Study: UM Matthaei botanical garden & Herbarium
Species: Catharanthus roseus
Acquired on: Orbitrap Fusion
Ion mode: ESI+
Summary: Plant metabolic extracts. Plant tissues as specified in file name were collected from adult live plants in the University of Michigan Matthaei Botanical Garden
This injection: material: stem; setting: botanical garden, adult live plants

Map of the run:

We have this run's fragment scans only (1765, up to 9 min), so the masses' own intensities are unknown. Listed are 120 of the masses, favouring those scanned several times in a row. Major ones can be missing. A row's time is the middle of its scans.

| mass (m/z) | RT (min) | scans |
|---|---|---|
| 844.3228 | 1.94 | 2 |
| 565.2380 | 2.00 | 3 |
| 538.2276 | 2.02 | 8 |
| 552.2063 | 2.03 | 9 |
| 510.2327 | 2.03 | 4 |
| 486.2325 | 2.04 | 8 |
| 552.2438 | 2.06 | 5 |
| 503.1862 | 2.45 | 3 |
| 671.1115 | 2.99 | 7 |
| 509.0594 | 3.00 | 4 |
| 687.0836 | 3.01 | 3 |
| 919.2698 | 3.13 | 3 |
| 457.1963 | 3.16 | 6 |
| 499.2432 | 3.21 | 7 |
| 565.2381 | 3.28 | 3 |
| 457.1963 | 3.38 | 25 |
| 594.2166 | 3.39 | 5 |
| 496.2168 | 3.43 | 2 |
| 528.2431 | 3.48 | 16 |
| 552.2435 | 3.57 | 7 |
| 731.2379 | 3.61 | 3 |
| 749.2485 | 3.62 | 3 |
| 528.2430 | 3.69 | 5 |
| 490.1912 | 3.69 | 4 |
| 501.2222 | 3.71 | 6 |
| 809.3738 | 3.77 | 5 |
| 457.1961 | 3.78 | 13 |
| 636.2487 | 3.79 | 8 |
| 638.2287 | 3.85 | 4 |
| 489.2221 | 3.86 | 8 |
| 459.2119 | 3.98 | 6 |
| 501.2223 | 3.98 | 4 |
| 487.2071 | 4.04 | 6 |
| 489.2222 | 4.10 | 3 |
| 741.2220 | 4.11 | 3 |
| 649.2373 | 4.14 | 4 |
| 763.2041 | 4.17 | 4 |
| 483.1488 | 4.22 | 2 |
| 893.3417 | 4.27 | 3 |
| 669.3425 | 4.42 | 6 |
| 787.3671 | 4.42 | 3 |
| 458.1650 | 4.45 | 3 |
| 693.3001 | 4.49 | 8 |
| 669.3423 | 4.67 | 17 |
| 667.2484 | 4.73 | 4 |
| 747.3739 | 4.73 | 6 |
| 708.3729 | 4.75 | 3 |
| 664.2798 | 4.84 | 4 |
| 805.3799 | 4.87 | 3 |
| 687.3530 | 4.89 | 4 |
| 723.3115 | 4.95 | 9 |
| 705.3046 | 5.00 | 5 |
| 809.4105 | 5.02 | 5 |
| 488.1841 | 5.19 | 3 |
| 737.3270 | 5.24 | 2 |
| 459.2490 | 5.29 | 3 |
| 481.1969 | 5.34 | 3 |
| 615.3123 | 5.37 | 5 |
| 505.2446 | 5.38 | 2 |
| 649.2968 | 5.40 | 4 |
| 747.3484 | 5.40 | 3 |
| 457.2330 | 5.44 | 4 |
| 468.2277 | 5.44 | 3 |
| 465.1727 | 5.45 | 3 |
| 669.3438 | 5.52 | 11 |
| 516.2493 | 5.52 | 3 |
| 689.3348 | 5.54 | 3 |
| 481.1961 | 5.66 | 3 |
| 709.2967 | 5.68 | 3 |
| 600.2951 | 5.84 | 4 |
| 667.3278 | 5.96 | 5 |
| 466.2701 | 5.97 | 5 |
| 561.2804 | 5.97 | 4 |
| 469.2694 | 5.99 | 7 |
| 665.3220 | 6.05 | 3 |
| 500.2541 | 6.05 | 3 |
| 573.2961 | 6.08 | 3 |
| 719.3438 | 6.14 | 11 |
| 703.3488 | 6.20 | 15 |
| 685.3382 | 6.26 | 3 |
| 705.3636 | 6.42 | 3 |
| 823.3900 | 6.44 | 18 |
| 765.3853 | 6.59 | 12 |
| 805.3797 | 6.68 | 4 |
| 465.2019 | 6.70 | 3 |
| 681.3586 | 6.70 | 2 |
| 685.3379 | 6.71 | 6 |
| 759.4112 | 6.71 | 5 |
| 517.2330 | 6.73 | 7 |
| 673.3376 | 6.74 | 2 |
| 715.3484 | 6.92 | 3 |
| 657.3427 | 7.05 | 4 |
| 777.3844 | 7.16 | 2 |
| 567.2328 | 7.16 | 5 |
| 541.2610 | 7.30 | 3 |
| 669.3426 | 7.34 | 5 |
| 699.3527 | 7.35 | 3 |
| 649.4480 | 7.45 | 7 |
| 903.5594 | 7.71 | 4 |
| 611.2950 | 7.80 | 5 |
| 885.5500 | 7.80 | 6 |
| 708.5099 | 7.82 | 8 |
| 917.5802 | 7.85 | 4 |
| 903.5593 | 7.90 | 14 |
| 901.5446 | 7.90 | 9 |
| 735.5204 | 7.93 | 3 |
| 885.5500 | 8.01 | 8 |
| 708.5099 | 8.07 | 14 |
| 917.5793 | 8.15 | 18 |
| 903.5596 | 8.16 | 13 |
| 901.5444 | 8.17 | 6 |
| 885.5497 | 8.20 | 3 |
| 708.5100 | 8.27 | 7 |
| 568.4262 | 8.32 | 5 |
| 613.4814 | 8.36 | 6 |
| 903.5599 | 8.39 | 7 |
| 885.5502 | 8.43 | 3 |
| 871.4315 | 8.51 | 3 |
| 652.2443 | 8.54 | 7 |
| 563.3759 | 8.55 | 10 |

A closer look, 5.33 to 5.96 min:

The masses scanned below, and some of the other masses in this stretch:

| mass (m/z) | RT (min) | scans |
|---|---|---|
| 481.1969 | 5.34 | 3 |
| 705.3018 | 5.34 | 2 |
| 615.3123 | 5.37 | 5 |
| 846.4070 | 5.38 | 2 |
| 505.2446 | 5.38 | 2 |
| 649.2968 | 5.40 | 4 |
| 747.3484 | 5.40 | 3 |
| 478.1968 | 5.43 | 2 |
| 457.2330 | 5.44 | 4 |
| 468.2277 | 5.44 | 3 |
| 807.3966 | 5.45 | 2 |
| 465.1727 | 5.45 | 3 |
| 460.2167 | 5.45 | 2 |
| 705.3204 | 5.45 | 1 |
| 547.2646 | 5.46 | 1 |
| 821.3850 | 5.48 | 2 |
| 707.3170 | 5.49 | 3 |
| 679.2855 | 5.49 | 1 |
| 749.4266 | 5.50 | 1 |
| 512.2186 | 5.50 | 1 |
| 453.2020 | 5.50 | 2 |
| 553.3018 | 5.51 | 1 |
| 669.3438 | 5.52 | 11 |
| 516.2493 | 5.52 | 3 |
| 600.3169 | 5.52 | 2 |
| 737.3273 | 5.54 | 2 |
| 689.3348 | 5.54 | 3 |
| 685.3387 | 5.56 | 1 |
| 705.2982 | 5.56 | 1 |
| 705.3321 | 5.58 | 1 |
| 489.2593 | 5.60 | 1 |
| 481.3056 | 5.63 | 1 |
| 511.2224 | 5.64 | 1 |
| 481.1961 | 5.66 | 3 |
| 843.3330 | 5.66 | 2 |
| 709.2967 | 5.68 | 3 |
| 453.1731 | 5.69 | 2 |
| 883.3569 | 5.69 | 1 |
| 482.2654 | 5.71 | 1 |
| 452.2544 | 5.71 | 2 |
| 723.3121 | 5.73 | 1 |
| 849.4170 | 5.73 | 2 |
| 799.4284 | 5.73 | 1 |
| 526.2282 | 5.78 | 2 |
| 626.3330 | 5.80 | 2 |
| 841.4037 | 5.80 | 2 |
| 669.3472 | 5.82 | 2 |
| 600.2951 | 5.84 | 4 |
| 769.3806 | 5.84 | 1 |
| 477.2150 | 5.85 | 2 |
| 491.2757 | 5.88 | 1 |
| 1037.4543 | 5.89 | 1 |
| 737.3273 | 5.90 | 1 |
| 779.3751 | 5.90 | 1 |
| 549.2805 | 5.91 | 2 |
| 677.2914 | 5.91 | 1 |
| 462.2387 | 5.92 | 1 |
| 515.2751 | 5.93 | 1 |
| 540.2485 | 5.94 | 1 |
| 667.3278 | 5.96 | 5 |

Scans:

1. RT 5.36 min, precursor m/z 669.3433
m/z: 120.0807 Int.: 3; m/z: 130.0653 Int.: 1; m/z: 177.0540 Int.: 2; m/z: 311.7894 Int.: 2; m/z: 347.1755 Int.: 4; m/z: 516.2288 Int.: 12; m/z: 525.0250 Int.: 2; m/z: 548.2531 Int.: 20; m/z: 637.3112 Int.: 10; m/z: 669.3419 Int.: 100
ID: Ion C42H45N4O4+, likely [M+H]+ of C42H44N4O4; structure open. (p = 0.72).
Fragment ions: m/z 120.0807 C8H10N+ | m/z 130.0653 C9H8N+ | m/z 177.0540 C10H9O3+ | m/z 347.1755 C22H23N2O2+ | m/z 516.2288 C33H30N3O3+ | m/z 548.2531 C34H34N3O4+ | m/z 669.3419 C42H45N4O4+ (precursor)
Chance of each structure for C42H44N4O4 [M+H]+: CCC12C=CCN3CCC4(C(=C(C(=O)OC)C1)Nc1ccc(C5CC67c8ccccc8NC68C=CC6(C=CCN5C67)CC8C(=O)OC)cc14)C32 (in silico): 16% | none of these: 84%

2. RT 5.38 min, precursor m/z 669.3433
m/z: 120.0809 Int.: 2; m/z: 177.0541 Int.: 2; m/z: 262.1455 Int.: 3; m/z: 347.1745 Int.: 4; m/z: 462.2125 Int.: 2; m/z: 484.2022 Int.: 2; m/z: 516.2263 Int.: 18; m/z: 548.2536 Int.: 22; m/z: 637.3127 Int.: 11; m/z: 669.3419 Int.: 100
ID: Ion C42H45N4O4+, likely [M+H]+ of C42H44N4O4; structure open. (p = 0.72).
Fragment ions: m/z 120.0809 C8H10N+ | m/z 177.0541 C10H9O3+ | m/z 262.1455 C18H18N2+• | m/z 347.1745 C22H23N2O2+ | m/z 484.2022 C32H26N3O2+ | m/z 516.2263 C33H30N3O3+ | m/z 548.2536 C34H34N3O4+ | m/z 669.3419 C42H45N4O4+ (precursor)
Chance of each structure for C42H44N4O4 [M+H]+: CCC12C=CCN3CCC4(C(=C(C(=O)OC)C1)Nc1ccc(C5CC67c8ccccc8NC68C=CC6(C=CCN5C67)CC8C(=O)OC)cc14)C32 (in silico): 16% | none of these: 84%

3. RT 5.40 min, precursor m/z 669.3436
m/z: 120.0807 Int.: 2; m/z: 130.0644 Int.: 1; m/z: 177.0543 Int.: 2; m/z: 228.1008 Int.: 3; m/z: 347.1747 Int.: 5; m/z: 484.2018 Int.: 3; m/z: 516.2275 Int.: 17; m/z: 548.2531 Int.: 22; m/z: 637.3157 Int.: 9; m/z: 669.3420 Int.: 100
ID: Ion C42H45N4O4+, likely [M+H]+ of C42H44N4O4; structure open. (p = 0.72).
Fragment ions: m/z 120.0807 C8H10N+ | m/z 130.0644 C9H8N+ | m/z 177.0543 C10H9O3+ | m/z 228.1008 C12H12N4O+• | m/z 347.1747 C22H23N2O2+ | m/z 484.2018 C32H26N3O2+ | m/z 516.2275 C33H30N3O3+ | m/z 548.2531 C34H34N3O4+ | m/z 637.3157 C41H41N4O3+ | m/z 669.3420 C42H45N4O4+ (precursor)
Chance of each structure for C42H44N4O4 [M+H]+: CCC12C=CCN3CCC4(C(=C(C(=O)OC)C1)Nc1ccc(C5CC67c8ccccc8NC68C=CC6(C=CCN5C67)CC8C(=O)OC)cc14)C32 (in silico): 16% | none of these: 84%

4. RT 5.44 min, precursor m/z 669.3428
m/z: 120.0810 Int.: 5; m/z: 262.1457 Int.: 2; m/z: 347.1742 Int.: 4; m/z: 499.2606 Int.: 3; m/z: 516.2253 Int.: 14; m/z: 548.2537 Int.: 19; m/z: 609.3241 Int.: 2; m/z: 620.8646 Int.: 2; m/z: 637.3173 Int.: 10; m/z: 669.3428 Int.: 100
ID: Ion C42H45N4O4+, likely [M+H]+ of C42H44N4O4; structure open. (p = 0.71).
Fragment ions: m/z 120.0810 C8H10N+ | m/z 262.1457 C18H18N2+• | m/z 347.1742 C22H23N2O2+ | m/z 499.2606 C31H35N2O4+ | m/z 548.2537 C34H34N3O4+ | m/z 609.3241 C40H41N4O2+ | m/z 637.3173 C41H41N4O3+ | m/z 669.3428 C42H45N4O4+ (precursor)
Chance of each structure for C42H44N4O4 [M+H]+: CCC12C=CCN3CCC4(C(=C(C(=O)OC)C1)Nc1ccc(C5CC67c8ccccc8NC68C=CC6(C=CCN5C67)CC8C(=O)OC)cc14)C32 (in silico): 16% | none of these: 84%

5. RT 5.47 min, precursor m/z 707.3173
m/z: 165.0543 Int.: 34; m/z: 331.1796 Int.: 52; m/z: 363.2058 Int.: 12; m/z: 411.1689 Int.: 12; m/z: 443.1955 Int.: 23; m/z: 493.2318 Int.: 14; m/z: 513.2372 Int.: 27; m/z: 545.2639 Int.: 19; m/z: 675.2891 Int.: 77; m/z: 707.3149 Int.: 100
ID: Mass differences fit C6H10O5 to 545.2639. Candidate ion formulas, none certain: C38H47N2O11+, score 0.08. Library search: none.

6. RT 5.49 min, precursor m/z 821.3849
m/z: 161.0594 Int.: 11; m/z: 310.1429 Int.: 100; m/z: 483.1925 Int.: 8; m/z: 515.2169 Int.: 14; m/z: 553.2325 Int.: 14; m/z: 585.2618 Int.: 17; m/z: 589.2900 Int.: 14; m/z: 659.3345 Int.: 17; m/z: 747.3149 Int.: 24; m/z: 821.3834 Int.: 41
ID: Mass differences fit C6H10O5 to 659.3345. Formula: undetermined. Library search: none.

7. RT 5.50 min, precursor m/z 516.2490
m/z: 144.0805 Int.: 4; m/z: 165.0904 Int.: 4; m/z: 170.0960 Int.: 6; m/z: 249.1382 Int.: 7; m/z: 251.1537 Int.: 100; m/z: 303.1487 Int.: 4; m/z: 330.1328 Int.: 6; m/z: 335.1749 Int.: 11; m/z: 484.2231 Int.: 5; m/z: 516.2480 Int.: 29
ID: Fragments with one fitting formula: 170.0960 C12H12N+. Candidate ion formulas, none certain: C30H34N3O5+, score 0.15. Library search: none.

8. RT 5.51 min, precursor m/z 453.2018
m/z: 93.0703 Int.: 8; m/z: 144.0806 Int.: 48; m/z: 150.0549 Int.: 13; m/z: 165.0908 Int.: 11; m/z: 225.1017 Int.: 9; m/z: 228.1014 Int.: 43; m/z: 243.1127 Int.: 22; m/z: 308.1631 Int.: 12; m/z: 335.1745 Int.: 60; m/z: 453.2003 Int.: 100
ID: Ion C25H29N2O6+, likely [M+H]+ of C25H28N2O6; structure open. (p = 0.84).
Fragment ions: m/z 93.0703 C7H9+ | m/z 144.0806 C10H10N+ | m/z 150.0549 C8H8NO2+ | m/z 165.0908 C10H13O2+ | m/z 225.1017 C14H13N2O+ | m/z 228.1014 C14H14NO2+ | m/z 243.1127 C14H15N2O2+ | m/z 308.1631 C17H24O5+• | m/z 335.1745 C21H23N2O2+ | m/z 453.2003 C25H29N2O6+ (precursor)

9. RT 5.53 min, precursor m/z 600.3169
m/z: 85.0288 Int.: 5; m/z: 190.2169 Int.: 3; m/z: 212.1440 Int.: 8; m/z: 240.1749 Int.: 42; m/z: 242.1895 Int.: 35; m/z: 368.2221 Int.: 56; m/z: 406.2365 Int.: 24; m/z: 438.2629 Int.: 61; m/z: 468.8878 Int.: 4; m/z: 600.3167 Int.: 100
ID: Mass differences fit C6H10O5 to 438.2629. Candidate ion formulas, none certain: C33H46NO9+, score 0.67. If C33H46NO9+: peaks explained: 438.2629 C27H36NO4+, 406.2365 C26H32NO3+, 368.2221 C23H30NO3+, 242.1895 C17H24N+, 240.1749 C17H22N+, 212.1440 C15H18N+, 85.0288 C4H5O2+. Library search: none.

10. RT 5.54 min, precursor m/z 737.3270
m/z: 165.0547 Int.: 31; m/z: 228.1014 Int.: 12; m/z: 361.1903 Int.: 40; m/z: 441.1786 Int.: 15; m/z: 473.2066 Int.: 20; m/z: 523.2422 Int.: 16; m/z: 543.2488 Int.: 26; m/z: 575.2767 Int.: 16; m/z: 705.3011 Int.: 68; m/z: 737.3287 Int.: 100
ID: Ion formula probably C35H52NaO15+. The selected precursor is its M+2 isotope peak.

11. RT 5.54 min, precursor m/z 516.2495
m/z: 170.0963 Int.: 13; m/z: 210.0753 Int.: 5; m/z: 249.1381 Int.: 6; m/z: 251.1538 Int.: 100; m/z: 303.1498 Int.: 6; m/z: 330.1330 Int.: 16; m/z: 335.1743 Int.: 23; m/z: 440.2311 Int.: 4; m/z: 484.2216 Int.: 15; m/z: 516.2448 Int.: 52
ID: Fragments with one fitting formula: 170.0963 C12H12N+. Candidate ion formulas, none certain: C30H34N3O5+, score 0.20. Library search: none.

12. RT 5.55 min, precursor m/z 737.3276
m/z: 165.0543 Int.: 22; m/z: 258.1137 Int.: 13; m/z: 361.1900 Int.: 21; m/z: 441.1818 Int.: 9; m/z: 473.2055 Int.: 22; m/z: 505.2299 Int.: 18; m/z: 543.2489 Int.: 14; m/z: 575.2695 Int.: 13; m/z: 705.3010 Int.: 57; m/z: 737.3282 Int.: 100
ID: Mass differences fit CH4O to 705.3010. Formula: undetermined. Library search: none.

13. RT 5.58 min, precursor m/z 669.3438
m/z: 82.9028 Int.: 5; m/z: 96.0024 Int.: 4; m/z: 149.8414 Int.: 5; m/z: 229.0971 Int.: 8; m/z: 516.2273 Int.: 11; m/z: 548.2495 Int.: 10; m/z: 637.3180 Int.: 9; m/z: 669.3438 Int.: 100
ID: Ion formula probably C32H54NaO13+. A better scan would help confirm this.

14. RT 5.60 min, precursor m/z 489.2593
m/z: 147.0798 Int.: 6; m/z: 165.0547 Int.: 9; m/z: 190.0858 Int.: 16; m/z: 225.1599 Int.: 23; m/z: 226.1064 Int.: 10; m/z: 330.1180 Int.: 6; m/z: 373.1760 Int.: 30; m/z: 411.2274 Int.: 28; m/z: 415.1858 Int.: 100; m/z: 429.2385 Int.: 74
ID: Ion formula probably C26H37N2O7+. (p = 0.64).
Fragment ions: m/z 147.0798 C10H11O+ | m/z 165.0547 C9H9O3+ | m/z 190.0858 C11H12NO2+ | m/z 225.1599 C12H21N2O2+ | m/z 373.1760 C20H25N2O5+ | m/z 411.2274 C24H31N2O4+ | m/z 415.1858 C22H27N2O6+ | m/z 429.2385 C24H33N2O5+

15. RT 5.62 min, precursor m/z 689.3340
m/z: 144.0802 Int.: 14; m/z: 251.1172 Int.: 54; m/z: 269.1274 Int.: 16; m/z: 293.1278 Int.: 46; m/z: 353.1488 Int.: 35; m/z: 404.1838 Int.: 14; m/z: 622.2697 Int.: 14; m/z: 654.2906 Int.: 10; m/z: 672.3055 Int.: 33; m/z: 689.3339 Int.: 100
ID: Fragments with one fitting formula: 144.0802 C10H10N+. Candidate ion formulas, none certain: C41H45N4O6+, score 0.49. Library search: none.

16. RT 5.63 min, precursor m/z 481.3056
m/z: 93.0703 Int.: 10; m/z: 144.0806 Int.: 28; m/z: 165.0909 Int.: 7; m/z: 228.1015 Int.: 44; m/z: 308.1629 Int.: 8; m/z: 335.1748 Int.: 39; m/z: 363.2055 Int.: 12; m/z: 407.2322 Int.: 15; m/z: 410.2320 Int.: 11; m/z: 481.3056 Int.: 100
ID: Candidate ion formulas, none certain: C29H41N2O4+, score 0.87. Top candidate: [M+H]+ of C29H40N2O4. If C29H41N2O4+: peaks explained: 410.2320 C25H32NO4+, 407.2322 C25H31N2O3+, 363.2055 C23H27N2O2+, 335.1748 C21H23N2O2+, 228.1015 C14H14NO2+, 165.0909 C10H13O2+, 144.0806 C10H10N+, 93.0703 C7H9+. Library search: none.

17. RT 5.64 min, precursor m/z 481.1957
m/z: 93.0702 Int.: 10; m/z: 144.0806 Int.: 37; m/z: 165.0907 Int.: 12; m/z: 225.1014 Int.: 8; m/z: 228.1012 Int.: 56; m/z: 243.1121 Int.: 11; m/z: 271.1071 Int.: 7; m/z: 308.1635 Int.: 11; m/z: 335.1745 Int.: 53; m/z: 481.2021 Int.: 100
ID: Candidate ion formulas, none certain: C26H29N2O7+, score 0.67. Top candidate: [M+H]+ of C26H28N2O7. If C26H29N2O7+: assigned product ions: 335.1745 C21H23N2O2+, 308.1635 C20H22NO2+, 271.1071 C15H15N2O3+, 243.1121 C14H15N2O2+, 228.1012 C14H14NO2+, 225.1014 C14H13N2O+, 165.0907 C10H13O2+, 144.0806 C10H10N+, 93.0702 C7H9+. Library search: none.

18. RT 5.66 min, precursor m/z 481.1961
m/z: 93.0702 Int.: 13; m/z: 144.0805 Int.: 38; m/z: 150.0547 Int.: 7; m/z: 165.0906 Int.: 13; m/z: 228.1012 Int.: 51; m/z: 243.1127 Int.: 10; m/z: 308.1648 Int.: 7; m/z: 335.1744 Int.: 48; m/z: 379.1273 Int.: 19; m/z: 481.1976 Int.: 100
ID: Fragments with one fitting formula: 144.0805 C10H10N+, 93.0702 C7H9+. Formula: undetermined. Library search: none.

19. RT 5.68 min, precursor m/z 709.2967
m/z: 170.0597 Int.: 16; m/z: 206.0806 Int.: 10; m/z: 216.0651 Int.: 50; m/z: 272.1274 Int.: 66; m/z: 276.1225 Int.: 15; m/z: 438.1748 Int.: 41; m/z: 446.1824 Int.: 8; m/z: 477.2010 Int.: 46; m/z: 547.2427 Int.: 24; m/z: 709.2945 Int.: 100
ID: Mass differences fit C6H10O5 to 547.2427. Candidate ion formulas, none certain: C37H45N2O12+, score 0.08. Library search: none.

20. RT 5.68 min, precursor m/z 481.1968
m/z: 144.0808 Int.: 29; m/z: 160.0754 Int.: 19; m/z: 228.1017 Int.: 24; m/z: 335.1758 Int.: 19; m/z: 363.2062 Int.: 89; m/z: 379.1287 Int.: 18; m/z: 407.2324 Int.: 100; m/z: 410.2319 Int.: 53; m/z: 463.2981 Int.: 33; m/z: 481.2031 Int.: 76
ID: Fragments with one fitting formula: 144.0808 C10H10N+. Formula: undetermined. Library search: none.

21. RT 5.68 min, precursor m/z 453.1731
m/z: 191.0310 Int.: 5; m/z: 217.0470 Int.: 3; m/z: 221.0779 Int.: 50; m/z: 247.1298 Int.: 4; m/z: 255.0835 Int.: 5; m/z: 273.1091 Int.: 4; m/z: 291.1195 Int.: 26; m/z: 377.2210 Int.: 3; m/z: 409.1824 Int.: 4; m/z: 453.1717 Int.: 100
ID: Ion C20H30NaO10+, likely [M+Na]+ of C20H30O10; structure open. (p = 0.98).
Fragment ions: m/z 191.0310 C8H8NaO4+ | m/z 217.0470 C10H10NaO4+ | m/z 221.0779 C10H14NaO4+ | m/z 247.1298 C13H20NaO3+ | m/z 255.0835 C10H16NaO6+ | m/z 273.1091 C14H18NaO4+ | m/z 291.1195 C14H20NaO5+ | m/z 409.1824 C19H30NaO8+ | m/z 453.1717 C20H30NaO10+ (precursor)
Chance of each structure for C20H30O10 [M+Na]+: C=CC1C(OC2OC(CO)C(O)C(O)C2O)OC=C2C(=O)OC(OCCCC)CC21: 23% | C=CC1C(OC2OC(CO)C(O)C(O)C2O)OC=C(C(=O)OCCCC)C1CC=O: 10% | none of these: 67%

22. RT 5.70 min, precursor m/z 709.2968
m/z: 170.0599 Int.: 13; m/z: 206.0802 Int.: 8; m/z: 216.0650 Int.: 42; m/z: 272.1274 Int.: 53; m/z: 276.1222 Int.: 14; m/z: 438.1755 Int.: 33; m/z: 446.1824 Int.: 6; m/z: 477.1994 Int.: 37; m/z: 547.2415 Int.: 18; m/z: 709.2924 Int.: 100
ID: Candidate ion formulas, none certain: C37H45N2O12+, score 0.10. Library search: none.

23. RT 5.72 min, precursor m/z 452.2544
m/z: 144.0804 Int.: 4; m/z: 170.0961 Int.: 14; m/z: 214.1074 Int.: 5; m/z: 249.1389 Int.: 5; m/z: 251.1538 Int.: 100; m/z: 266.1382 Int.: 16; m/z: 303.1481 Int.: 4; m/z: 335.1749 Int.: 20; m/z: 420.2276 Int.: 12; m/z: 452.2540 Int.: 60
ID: Ion C26H34N3O4+, likely [M+H]+ of C26H33N3O4; structure open. (p = 0.73).
Fragment ions: m/z 170.0961 C12H12N+ | m/z 214.1074 C10H16NO4+ | m/z 249.1389 C17H17N2+ | m/z 251.1538 C17H19N2+ | m/z 266.1382 C14H20NO4+ | m/z 303.1481 C20H19N2O+ | m/z 335.1749 C21H23N2O2+ | m/z 420.2276 C25H30N3O3+ | m/z 452.2540 C26H34N3O4+ (precursor)

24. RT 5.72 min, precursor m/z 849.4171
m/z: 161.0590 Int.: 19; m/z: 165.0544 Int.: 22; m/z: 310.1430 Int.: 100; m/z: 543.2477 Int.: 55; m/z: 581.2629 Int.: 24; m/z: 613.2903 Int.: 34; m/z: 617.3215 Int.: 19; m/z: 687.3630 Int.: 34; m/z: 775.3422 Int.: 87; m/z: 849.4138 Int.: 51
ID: Mass differences fit C6H10O5 to 687.3630. Formula: undetermined. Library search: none.

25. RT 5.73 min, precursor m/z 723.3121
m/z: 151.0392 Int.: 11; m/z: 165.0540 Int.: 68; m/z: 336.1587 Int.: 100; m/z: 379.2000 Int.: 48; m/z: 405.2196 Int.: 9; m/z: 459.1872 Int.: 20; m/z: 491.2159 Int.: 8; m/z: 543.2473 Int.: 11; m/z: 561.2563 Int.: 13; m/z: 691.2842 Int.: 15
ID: Mass differences fit CH4O to 691.2842, C6H12O6 to 543.2473. Formula: undetermined. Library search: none.

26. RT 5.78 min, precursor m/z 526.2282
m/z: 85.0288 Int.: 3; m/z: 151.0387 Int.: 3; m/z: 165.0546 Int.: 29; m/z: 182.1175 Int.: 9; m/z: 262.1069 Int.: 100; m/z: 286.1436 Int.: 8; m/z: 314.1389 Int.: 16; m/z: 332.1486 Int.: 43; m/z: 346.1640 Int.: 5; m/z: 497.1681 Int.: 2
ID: Ion C25H36NO11+, likely [M+H]+ of C25H35NO11; structure open. (p = 0.87). Likely class: Prenol lipids.
Fragment ions: m/z 165.0546 C9H9O3+ | m/z 182.1175 C10H16NO2+ | m/z 262.1069 C14H16NO4+ | m/z 286.1436 C17H20NO3+ | m/z 314.1389 C18H20NO4+ | m/z 332.1486 C18H22NO5+ | m/z 346.1640 C19H24NO5+

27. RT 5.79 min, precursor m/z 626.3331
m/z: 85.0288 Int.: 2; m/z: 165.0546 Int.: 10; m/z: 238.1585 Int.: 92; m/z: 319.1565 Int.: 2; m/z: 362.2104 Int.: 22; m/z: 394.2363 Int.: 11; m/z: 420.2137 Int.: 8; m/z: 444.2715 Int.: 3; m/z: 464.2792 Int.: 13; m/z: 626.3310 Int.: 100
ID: Mass differences fit C6H10O5 to 464.2792. Candidate ion formulas, none certain: C35H48NO9+, score 0.44. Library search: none.

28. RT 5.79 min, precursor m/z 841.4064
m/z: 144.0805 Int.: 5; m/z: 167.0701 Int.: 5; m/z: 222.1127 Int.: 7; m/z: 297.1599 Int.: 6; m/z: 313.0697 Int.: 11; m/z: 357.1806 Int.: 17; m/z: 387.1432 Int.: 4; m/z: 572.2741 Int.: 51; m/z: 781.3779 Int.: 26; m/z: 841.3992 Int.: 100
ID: [M+H]+ of C46H56N4O11; a weak lead is CCC(=O)C(O)C1CN(C=O)CCc2c([nH]c3ccccc23)C(C(=O)OC)(c2cc3c(cc2OC)N(C)C2C(O)(C(=O)OC)C(OC(C)=O)C4(CC)C=CCN5CCC32C54)C1 or something close to it. (p = 0.52).
Fragment ions: m/z 144.0805 C10H10N+ | m/z 167.0701 C9H11O3+ | m/z 222.1127 C12H16NO3+ | m/z 297.1599 C18H21N2O2+ | m/z 357.1806 C20H25N2O4+ | m/z 387.1432 C21H23O7+ | m/z 572.2741 C33H38N3O6+ | m/z 781.3779 C44H53N4O9+ | m/z 841.3992 C46H57N4O11+ (precursor)
Chance of each structure for C46H56N4O11 [M+H]+: CCC(=O)C(O)C1CN(C=O)CCc2c([nH]c3ccccc23)C(C(=O)OC)(c2cc3c(cc2OC)N(C)C2C(O)(C(=O)OC)C(OC(C)=O)C4(CC)C=CCN5CCC32C54)C1: 33% | CCC1(O)CC2CC(C(=O)OC)(c3cc4c(cc3OC)N(C=O)C3C(O)(C(=O)OC)C(OC(C)=O)C5(CC)C=CCN6CCC43C65)c3[nH]c4ccccc4c3CC[N+]([O-])(C2)C1: 5% | CCC1(O)CN2CCc3c([nH]c4ccccc34)C(C(=O)OC)(c3cc4c(cc3OC)N(C=O)C3C(O)(C(=O)OC)C(OC(C)=O)C5(CC)C=CCN6CCC43C65)CC(C2)C1O: 4% | CCC(O)CC1CN(C=O)CCc2c([nH]c3ccccc23)C(C(=O)OC)(c2cc3c(cc2OC)N(C=O)C2C(O)(C(=O)OC)C(OC(C)=O)C4(CC)C=CCN5CCC32C54)C1: 3% | none of these: 55%

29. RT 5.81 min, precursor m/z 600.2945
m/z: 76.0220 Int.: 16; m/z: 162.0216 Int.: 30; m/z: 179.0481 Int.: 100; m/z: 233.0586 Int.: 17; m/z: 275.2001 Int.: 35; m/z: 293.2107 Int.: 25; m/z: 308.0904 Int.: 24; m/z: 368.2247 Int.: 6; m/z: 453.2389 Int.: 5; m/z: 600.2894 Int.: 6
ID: Ion formula probably C28H46N3O9S+. (p = 0.69). Likely class: Carboxylic acids and derivatives.
Fragment ions: m/z 76.0220 C2H6NS+ | m/z 162.0216 C5H8NO3S+ | m/z 179.0481 C5H11N2O3S+ | m/z 275.2001 C18H27O2+ | m/z 293.2107 C18H29O3+ | m/z 308.0904 C10H18N3O6S+ | m/z 368.2247 C20H34NO3S+ | m/z 453.2389 C26H33N2O5+ | m/z 600.2894 C28H46N3O9S+ (precursor)
Chance of each structure for C28H45N3O9S [M+H]+: CCC=CCC=CC(CC(=O)CCCCCCCC(=O)O)SCC(NC(=O)CCC(N)C(=O)O)C(=O)NCC(=O)O (in silico): 13% | none of these: 87%

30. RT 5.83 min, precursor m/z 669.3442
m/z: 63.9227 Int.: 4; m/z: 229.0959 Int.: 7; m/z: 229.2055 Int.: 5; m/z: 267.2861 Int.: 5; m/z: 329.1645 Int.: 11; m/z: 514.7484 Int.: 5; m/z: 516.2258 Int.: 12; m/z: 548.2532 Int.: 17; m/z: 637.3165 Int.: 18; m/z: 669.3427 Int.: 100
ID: Ion formula probably C32H54NaO13+. A better scan would help confirm this.

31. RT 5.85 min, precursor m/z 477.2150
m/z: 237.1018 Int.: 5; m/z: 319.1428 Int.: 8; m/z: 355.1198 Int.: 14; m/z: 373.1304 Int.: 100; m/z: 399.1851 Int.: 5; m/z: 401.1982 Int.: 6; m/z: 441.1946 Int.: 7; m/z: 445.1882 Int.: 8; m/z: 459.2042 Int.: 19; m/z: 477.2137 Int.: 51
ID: Mass differences fit H2O to 459.2042. Candidate ion formulas, none certain: C29H30N2NaO3+, score 0.19. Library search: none.

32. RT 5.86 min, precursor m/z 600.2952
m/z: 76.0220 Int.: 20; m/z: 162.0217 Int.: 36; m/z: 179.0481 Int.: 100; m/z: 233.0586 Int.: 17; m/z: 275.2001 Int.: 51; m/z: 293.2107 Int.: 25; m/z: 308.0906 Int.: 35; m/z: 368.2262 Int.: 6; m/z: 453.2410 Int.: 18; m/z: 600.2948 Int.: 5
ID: Ion formula probably C28H46N3O9S+. (p = 0.64).
Fragment ions: m/z 76.0220 C2H6NS+ | m/z 162.0217 C5H8NO3S+ | m/z 275.2001 C18H27O2+ | m/z 293.2107 C18H29O3+ | m/z 368.2262 C20H34NO3S+ | m/z 600.2948 C28H46N3O9S+ (precursor)

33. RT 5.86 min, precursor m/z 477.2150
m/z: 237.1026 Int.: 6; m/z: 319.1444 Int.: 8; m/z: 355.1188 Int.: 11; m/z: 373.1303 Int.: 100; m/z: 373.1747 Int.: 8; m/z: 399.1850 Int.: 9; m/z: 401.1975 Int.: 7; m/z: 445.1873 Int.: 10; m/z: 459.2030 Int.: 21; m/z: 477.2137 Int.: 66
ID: Candidate ion formulas, none certain: C23H30FN4O6+, score 0.11. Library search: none.

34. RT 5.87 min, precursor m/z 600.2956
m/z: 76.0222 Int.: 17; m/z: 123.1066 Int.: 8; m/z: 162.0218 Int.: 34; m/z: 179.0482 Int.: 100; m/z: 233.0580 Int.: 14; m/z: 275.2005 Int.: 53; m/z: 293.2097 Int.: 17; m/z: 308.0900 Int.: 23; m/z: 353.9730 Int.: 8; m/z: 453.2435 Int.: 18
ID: Ion formula probably C28H46N3O9S+. (p = 0.64).
Fragment ions: m/z 76.0222 C2H6NS+ | m/z 162.0218 C5H8NO3S+ | m/z 179.0482 C5H11N2O3S+ | m/z 275.2005 C18H27O2+ | m/z 293.2097 C16H27N3O2+• | m/z 453.2435 C23H37N2O5S+

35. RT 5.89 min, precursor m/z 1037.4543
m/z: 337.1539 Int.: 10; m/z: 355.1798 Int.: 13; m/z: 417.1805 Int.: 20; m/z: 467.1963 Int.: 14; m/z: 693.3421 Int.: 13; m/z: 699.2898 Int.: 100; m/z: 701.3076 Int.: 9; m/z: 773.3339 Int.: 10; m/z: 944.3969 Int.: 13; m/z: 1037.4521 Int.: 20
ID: Ion formula probably C49H74NaO22+. This ion alone may not settle the call. (p = 0.65).
Fragment ions: m/z 701.3076 C26H53O21+ | m/z 773.3339 C38H54NaO15+ | m/z 1037.4521 C49H74NaO22+ (precursor)

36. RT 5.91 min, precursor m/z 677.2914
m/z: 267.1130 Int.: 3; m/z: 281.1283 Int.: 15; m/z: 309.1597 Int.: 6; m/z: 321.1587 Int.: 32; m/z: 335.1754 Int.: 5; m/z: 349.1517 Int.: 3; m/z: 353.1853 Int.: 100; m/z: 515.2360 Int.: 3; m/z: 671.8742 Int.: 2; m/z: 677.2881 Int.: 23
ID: Ion formula probably C33H45N2O13+. (p = 0.61).
Fragment ions: m/z 281.1283 C17H17N2O2+ | m/z 309.1597 C19H21N2O2+ | m/z 321.1587 C20H21N2O2+ | m/z 335.1754 C21H23N2O2+ | m/z 353.1853 C21H25N2O3+ | m/z 677.2881 C33H45N2O13+ (precursor)

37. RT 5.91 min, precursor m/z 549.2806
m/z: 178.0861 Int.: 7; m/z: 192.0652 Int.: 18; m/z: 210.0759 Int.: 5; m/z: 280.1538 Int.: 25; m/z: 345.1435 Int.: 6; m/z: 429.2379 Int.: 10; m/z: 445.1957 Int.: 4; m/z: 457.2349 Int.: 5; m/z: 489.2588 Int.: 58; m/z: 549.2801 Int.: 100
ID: Mass differences fit C2H4O2 to 489.2588. Candidate ion formulas, none certain: C28H41N2O9+, score 0.63. Top candidate: [M+H]+ of C28H40N2O9. If C28H41N2O9+: fragments: 489.2588 C26H37N2O7+, 457.2349 C25H33N2O6+, 445.1957 C23H29N2O7+, 429.2379 C24H33N2O5+, 345.1435 C18H21N2O5+, 280.1538 C15H22NO4+, 210.0759 C10H12NO4+, 192.0652 C10H10NO3+, 178.0861 C10H12NO2+. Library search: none.

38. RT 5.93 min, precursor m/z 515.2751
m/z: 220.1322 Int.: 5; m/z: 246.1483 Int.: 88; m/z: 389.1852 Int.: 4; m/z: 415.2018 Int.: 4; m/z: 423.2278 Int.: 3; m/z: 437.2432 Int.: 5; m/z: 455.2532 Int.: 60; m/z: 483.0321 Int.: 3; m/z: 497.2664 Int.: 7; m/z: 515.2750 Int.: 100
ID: Ion C28H39N2O7+, likely [M+H]+ of C28H38N2O7; structure open. (p = 0.95). Likely class: Plumeran-type alkaloids.
Fragment ions: m/z 246.1483 C15H20NO2+ | m/z 415.2018 C26H27N2O3+ | m/z 437.2432 C26H33N2O4+ | m/z 455.2532 C26H35N2O5+ | m/z 497.2664 C28H37N2O6+ | m/z 515.2750 C28H39N2O7+ (precursor)

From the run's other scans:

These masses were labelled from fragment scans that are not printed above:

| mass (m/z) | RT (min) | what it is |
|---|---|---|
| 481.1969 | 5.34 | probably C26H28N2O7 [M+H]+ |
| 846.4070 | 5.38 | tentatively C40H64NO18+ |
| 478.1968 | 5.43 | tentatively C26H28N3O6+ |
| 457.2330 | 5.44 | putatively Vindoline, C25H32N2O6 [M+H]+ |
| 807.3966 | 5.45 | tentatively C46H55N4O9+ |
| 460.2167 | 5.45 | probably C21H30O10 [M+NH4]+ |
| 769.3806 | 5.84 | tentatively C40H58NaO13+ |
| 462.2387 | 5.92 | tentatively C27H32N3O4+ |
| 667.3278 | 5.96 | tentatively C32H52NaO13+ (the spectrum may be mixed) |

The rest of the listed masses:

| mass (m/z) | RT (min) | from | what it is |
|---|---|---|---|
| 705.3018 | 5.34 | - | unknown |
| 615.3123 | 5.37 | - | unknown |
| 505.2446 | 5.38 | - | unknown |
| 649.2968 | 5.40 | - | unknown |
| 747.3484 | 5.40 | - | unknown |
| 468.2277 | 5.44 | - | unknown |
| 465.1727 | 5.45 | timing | probably [M+Na]+ of the molecule that gives 460.2167 (C21H30O10) |
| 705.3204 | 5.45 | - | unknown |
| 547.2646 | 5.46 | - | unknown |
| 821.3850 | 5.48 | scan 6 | unknown |
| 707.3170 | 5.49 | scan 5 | unknown |
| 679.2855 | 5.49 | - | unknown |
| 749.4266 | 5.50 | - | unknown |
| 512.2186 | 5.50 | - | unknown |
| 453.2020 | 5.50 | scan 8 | probably C25H28N2O6 [M+H]+ |
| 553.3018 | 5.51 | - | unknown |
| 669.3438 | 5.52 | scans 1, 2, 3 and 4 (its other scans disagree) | probably C42H44N4O4 [M+H]+ |
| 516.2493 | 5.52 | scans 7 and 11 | unknown |
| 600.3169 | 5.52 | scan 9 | unknown |
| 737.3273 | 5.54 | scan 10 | perhaps an isotope peak of C35H52NaO15+ |
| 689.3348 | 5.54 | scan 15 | unknown |
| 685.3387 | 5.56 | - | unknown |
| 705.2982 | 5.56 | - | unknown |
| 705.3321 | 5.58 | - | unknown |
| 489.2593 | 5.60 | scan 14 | tentatively C26H37N2O7+ |
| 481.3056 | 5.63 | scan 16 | unknown |
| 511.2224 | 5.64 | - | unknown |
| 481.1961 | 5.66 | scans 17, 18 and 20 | unknown |
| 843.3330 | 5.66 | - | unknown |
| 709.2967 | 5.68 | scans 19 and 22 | unknown |
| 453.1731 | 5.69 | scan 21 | probably C20H30O10 [M+Na]+ |
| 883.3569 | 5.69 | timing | probably [2M+Na]+ of the molecule that gives 453.1731 (C20H30O10) |
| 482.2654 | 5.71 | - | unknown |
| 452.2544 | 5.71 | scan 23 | probably C26H33N3O4 [M+H]+ |
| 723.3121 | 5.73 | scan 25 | unknown |
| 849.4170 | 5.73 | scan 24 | unknown |
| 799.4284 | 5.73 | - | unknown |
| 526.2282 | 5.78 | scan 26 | probably C25H35NO11 [M+H]+ |
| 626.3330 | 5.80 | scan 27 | unknown |
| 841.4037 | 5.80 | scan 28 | tentatively CCC(=O)C(O)C1CN(C=O)CCc2c([nH]c3ccccc23)C(C(=O)OC)(c2cc3c(cc2OC)N(C)C2C(O)(C(=O)OC)C(OC(C)=O)C4(CC)C=CCN5CCC32C54)C1 or an isomer, C46H56N4O11 [M+H]+ |
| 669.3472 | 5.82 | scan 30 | tentatively C32H54NaO13+ |
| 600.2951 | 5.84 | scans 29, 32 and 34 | tentatively C28H46N3O9S+ |
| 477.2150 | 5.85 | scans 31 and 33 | unknown |
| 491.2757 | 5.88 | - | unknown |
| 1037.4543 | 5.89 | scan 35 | tentatively C49H74NaO22+ |
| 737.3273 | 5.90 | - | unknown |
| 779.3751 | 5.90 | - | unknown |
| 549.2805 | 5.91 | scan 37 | unknown |
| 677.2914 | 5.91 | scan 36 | tentatively C33H45N2O13+ |
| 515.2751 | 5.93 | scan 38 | probably C28H38N2O7 [M+H]+ |
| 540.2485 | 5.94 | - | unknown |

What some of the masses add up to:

- At 5.45 min, 2 masses probably come from one molecule, C21H30O10: 460.2167 [M+NH4]+ and 465.1727 [M+Na]+.
- At 5.69 min, 2 masses probably come from one molecule, C20H30O10: 453.1731 [M+Na]+ and 883.3569 [2M+Na]+.